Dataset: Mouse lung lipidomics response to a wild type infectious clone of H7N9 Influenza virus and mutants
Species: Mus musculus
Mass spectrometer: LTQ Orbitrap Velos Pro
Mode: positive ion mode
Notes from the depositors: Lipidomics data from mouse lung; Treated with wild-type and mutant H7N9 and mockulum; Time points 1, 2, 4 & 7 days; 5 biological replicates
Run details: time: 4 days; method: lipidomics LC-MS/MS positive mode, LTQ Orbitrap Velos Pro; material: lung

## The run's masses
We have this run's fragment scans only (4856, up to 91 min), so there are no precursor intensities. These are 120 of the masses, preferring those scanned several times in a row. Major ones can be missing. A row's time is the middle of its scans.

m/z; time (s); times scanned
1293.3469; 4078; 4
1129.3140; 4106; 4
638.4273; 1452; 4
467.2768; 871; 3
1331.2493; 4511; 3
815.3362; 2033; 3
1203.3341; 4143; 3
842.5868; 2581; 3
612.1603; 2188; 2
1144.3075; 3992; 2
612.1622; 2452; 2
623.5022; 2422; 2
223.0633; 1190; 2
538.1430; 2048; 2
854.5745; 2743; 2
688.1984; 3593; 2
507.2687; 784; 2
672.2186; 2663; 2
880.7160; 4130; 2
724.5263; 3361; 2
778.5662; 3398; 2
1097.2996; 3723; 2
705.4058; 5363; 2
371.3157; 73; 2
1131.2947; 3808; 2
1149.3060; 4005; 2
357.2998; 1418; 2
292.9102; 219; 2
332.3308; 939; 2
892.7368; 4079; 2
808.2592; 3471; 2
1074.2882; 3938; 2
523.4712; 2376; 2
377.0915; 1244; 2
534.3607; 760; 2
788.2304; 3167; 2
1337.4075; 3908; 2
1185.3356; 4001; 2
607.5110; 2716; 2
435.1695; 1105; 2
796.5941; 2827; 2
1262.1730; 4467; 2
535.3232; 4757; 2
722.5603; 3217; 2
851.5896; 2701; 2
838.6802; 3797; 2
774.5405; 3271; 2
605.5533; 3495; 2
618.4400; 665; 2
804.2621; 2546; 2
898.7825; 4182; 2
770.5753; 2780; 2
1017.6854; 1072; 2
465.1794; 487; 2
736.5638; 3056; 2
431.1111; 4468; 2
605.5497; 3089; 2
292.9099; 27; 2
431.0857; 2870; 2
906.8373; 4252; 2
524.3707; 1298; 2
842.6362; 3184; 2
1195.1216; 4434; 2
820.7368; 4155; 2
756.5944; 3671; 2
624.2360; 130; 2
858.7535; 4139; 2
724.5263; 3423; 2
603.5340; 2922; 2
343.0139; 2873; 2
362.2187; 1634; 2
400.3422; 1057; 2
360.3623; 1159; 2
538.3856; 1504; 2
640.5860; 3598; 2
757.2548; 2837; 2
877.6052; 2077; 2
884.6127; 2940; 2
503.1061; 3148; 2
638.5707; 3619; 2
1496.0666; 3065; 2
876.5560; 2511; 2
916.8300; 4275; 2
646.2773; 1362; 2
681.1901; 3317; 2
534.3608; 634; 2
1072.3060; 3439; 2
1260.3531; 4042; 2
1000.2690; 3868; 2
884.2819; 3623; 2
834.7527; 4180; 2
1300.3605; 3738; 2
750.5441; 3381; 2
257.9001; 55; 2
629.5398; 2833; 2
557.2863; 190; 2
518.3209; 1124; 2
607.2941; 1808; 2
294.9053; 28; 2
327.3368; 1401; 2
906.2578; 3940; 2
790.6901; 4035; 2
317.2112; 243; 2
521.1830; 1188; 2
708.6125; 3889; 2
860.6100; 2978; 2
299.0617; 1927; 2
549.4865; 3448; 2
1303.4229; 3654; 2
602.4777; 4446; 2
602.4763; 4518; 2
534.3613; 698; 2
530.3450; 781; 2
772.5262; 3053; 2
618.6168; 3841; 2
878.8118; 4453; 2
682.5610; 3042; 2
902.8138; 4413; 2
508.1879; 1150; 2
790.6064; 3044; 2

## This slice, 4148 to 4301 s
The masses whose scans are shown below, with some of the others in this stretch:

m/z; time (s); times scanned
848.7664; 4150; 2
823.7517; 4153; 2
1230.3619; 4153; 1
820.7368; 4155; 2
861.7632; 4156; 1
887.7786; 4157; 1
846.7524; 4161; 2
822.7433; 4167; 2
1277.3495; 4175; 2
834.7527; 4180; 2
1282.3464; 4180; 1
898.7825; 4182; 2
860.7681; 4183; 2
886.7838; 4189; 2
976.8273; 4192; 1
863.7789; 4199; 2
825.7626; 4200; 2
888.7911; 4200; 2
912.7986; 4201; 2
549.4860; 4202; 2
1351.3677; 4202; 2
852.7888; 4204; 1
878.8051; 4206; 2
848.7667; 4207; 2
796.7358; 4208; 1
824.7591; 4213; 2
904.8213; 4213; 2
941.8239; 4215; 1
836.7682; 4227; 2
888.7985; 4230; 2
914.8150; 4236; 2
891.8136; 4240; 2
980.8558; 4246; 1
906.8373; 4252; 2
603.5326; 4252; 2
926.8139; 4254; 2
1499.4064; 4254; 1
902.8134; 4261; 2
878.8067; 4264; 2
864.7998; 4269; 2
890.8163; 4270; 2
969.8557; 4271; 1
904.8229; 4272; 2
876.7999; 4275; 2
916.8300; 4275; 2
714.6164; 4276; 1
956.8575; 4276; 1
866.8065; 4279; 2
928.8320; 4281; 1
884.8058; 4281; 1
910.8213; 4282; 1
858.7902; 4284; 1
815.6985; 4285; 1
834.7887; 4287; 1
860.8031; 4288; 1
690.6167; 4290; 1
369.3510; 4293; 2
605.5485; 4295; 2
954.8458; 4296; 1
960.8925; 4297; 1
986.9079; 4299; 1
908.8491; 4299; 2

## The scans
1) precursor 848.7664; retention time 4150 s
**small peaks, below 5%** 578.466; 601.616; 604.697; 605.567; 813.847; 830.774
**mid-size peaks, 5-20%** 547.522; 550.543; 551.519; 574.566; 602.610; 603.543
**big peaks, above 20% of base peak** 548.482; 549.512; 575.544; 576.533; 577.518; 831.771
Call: Tentative composition C53H102NO6+. (p = 0.83). Class: Glycerolipids.
Fragment ions: 548.482 C35H64O4+•; 576.533 C37H70NO3+; 577.518 C37H69O4+; 831.771 C53H101NO5+•

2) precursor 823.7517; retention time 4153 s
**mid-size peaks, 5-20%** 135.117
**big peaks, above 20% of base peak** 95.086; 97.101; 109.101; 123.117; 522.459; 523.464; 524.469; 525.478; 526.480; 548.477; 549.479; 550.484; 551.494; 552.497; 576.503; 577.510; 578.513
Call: By mass alone: 135.117 C10H15+, 123.117 C9H15+, 109.101 C8H13+, 97.101 C7H13+, 95.086 C7H11+.

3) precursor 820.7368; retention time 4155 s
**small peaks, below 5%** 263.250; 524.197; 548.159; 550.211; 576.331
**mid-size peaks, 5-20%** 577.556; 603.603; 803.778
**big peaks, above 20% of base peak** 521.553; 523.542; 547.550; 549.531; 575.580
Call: Tentative composition C51H98NO6+. This scan alone may not settle the call.

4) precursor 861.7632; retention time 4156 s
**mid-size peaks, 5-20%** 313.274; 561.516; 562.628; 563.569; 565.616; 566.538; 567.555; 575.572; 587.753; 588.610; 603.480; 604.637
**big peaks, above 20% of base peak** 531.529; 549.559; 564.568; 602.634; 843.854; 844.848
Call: Tentative composition C53H101N2O6+. This ion alone may not settle the call.

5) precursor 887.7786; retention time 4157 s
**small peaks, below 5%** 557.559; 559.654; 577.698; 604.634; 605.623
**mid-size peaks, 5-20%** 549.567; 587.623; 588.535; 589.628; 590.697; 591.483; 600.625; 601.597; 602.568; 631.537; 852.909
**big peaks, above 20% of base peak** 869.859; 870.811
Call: Tentative composition C55H103N2O6+. This ion alone may not settle the call.

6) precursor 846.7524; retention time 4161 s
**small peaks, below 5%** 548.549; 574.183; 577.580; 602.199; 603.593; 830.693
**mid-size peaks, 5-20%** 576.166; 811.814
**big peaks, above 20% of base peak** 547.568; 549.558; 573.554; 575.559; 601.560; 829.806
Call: The ion is C53H100NO6+. This scan alone may not settle the call.

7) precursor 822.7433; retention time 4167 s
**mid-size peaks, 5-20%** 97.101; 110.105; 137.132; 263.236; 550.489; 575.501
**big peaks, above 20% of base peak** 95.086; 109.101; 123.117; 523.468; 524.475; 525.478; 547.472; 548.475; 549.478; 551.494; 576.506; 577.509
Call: Tentative composition C51H98NO6+. The selected precursor is its M+2 isotope peak.

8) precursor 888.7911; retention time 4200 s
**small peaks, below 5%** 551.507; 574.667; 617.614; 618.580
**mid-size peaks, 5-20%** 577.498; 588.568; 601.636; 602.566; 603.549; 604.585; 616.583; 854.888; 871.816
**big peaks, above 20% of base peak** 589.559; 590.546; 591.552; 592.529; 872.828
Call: Tentative composition C56H104NO6+. The selected precursor is its M+2 isotope peak.

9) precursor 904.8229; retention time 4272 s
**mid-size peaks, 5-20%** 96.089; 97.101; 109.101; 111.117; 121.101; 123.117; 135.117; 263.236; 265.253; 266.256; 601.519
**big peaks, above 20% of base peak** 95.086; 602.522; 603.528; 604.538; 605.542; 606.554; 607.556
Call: The ion is C57H108NO6+. The selected precursor is its M+2 isotope peak.

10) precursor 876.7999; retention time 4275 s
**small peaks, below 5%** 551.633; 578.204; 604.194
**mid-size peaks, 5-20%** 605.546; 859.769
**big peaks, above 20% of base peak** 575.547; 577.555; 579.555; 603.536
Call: Tentative composition C55H106NO6+.
Fragment ions: 577.555 C38H73O3+; 603.536 C39H71O4+

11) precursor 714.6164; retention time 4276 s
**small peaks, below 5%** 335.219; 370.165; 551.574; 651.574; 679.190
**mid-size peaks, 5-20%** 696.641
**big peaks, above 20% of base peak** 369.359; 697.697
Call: Tentative composition C49H80NO2+. (p = 0.76) Class: Steroids and steroid derivatives.

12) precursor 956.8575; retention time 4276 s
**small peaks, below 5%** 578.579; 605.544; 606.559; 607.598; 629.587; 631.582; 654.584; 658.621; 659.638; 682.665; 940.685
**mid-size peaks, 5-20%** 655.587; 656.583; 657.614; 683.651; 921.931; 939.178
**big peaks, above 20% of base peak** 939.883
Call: Tentative composition C61H114NO6+. This scan alone may not settle the call. Some main peaks are unassigned, so the spectrum may be mixed.

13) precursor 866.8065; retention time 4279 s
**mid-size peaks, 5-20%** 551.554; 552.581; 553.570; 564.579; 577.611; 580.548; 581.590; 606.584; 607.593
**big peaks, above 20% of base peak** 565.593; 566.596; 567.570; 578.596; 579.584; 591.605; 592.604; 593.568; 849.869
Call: The ion is C54H106NO6+. The selected precursor is its M+2 isotope peak.

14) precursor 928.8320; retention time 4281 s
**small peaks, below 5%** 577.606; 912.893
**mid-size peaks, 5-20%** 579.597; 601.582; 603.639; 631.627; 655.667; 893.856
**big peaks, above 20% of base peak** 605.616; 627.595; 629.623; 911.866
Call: Tentative composition C59H110NO6+. This scan alone may not settle the call.

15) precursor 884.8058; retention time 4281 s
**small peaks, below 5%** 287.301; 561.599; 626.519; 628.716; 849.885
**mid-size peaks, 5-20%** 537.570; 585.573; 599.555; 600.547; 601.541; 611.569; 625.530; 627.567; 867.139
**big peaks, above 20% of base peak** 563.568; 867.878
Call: Tentative composition C57H106NO5+. This scan alone may not settle the call.

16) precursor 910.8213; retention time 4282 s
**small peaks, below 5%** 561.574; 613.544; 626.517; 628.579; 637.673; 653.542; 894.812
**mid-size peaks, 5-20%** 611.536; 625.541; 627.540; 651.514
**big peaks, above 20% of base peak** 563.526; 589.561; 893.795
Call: The ion is C59H108NO5+. (p = 1.00).
Fragment ions: 893.795 C59H105O5+ (NH3 lost)

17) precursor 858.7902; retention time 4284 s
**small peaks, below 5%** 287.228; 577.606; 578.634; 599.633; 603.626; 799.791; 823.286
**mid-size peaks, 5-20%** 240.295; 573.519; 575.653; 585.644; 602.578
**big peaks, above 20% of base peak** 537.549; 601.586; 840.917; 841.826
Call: Tentative composition C55H104NO5+. This scan alone may not settle the call. Some main peaks are unassigned, so the spectrum may be mixed.

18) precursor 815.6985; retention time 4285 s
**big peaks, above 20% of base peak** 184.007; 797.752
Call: Tentative composition C47H96N2O6P+. This scan alone may not settle the call.

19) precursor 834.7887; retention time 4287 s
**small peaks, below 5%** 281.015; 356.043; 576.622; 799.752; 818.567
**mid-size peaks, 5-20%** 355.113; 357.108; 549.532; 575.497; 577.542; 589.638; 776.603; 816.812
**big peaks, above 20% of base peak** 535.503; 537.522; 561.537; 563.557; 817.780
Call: The ion is C53H104NO5+.

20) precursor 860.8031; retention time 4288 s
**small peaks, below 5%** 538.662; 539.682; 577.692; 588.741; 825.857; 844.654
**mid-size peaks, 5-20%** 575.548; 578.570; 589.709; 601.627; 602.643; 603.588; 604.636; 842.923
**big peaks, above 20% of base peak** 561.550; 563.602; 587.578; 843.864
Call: Tentative composition C55H106NO5+. This ion alone may not settle the call. (p = 0.54).
Fragment ions: 587.578 C40H75O2+; 601.627 C42H81O+; 604.636 C41H82NO+

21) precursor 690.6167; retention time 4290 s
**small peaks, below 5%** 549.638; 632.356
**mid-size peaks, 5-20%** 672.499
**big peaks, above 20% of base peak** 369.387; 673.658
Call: Tentative composition C47H80NO2+. This scan alone may not settle the call. Some main peaks are unassigned, so the spectrum may be mixed.

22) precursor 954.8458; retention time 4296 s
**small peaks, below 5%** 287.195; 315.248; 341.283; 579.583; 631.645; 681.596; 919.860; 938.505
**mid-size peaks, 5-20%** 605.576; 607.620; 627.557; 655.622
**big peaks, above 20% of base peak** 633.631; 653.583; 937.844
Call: Tentative composition C61H112NO6+. This scan alone may not settle the call. (p = 0.74).
Fragment ions: 607.620 C44H79+; 627.557 C38H75O6+; 633.631 C46H81+; 655.622 C41H83O5+; 937.844 C61H111NO5+•

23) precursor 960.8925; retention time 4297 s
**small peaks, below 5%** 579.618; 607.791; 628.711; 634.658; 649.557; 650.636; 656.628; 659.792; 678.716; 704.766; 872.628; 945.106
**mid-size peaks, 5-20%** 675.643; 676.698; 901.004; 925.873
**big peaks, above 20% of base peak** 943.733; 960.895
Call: Tentative composition C61H118NO6+.

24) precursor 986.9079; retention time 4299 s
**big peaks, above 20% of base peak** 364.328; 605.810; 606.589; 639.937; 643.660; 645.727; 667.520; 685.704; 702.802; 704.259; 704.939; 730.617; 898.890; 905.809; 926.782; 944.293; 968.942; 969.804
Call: Tentative composition C63H120NO6+.

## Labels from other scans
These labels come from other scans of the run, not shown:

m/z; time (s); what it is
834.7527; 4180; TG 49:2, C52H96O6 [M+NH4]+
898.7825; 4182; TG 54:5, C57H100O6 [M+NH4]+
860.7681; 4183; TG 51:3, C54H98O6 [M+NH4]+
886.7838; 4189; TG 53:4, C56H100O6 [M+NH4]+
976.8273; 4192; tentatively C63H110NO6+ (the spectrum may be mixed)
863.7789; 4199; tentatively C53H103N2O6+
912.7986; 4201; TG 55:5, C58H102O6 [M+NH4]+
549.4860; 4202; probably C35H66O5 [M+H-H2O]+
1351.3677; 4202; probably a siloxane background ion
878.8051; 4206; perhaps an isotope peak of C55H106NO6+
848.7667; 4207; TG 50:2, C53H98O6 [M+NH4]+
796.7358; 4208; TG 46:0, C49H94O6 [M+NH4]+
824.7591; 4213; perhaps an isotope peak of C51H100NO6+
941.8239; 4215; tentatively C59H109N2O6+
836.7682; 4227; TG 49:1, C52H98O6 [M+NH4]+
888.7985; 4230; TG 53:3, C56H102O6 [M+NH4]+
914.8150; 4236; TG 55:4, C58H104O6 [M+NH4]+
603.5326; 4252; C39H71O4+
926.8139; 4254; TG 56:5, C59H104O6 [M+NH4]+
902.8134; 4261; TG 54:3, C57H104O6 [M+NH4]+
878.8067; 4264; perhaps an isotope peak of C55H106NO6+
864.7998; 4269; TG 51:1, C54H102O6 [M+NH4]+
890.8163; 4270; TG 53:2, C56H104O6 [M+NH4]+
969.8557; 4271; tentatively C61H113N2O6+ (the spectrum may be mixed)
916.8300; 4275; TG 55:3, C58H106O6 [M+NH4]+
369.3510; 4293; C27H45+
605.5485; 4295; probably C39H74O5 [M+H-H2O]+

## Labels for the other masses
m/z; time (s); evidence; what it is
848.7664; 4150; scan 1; tentatively C53H102NO6+
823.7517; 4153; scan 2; unknown
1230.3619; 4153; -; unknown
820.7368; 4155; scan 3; tentatively C51H98NO6+
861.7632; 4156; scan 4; tentatively C53H101N2O6+
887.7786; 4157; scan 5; tentatively C55H103N2O6+
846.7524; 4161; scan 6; probably C53H100NO6+
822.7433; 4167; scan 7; perhaps an isotope peak of C51H98NO6+
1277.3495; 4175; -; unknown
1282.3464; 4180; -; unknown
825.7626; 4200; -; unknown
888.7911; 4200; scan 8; perhaps an isotope peak of C56H104NO6+
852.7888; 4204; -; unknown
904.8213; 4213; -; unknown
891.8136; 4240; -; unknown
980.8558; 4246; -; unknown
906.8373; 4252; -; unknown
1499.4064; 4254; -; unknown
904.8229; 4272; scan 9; perhaps an isotope peak of C57H108NO6+
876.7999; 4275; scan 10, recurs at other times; tentatively C55H106NO6+ (perhaps background, or a peak's tail)
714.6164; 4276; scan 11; tentatively C49H80NO2+
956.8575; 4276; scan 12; tentatively C61H114NO6+ (the spectrum may be mixed)
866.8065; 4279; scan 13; perhaps an isotope peak of C54H106NO6+
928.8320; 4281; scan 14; tentatively C59H110NO6+
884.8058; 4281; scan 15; tentatively C57H106NO5+
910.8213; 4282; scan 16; C59H108NO5+
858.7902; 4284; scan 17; tentatively C55H104NO5+ (the spectrum may be mixed)
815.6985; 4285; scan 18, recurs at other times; tentatively C47H96N2O6P+ (perhaps background, or a peak's tail)
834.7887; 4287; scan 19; probably C53H104NO5+
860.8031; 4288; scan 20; tentatively C55H106NO5+
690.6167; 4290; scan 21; tentatively C47H80NO2+ (the spectrum may be mixed)
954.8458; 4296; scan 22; tentatively C61H112NO6+
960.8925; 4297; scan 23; tentatively C61H118NO6+
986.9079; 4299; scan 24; tentatively C63H120NO6+
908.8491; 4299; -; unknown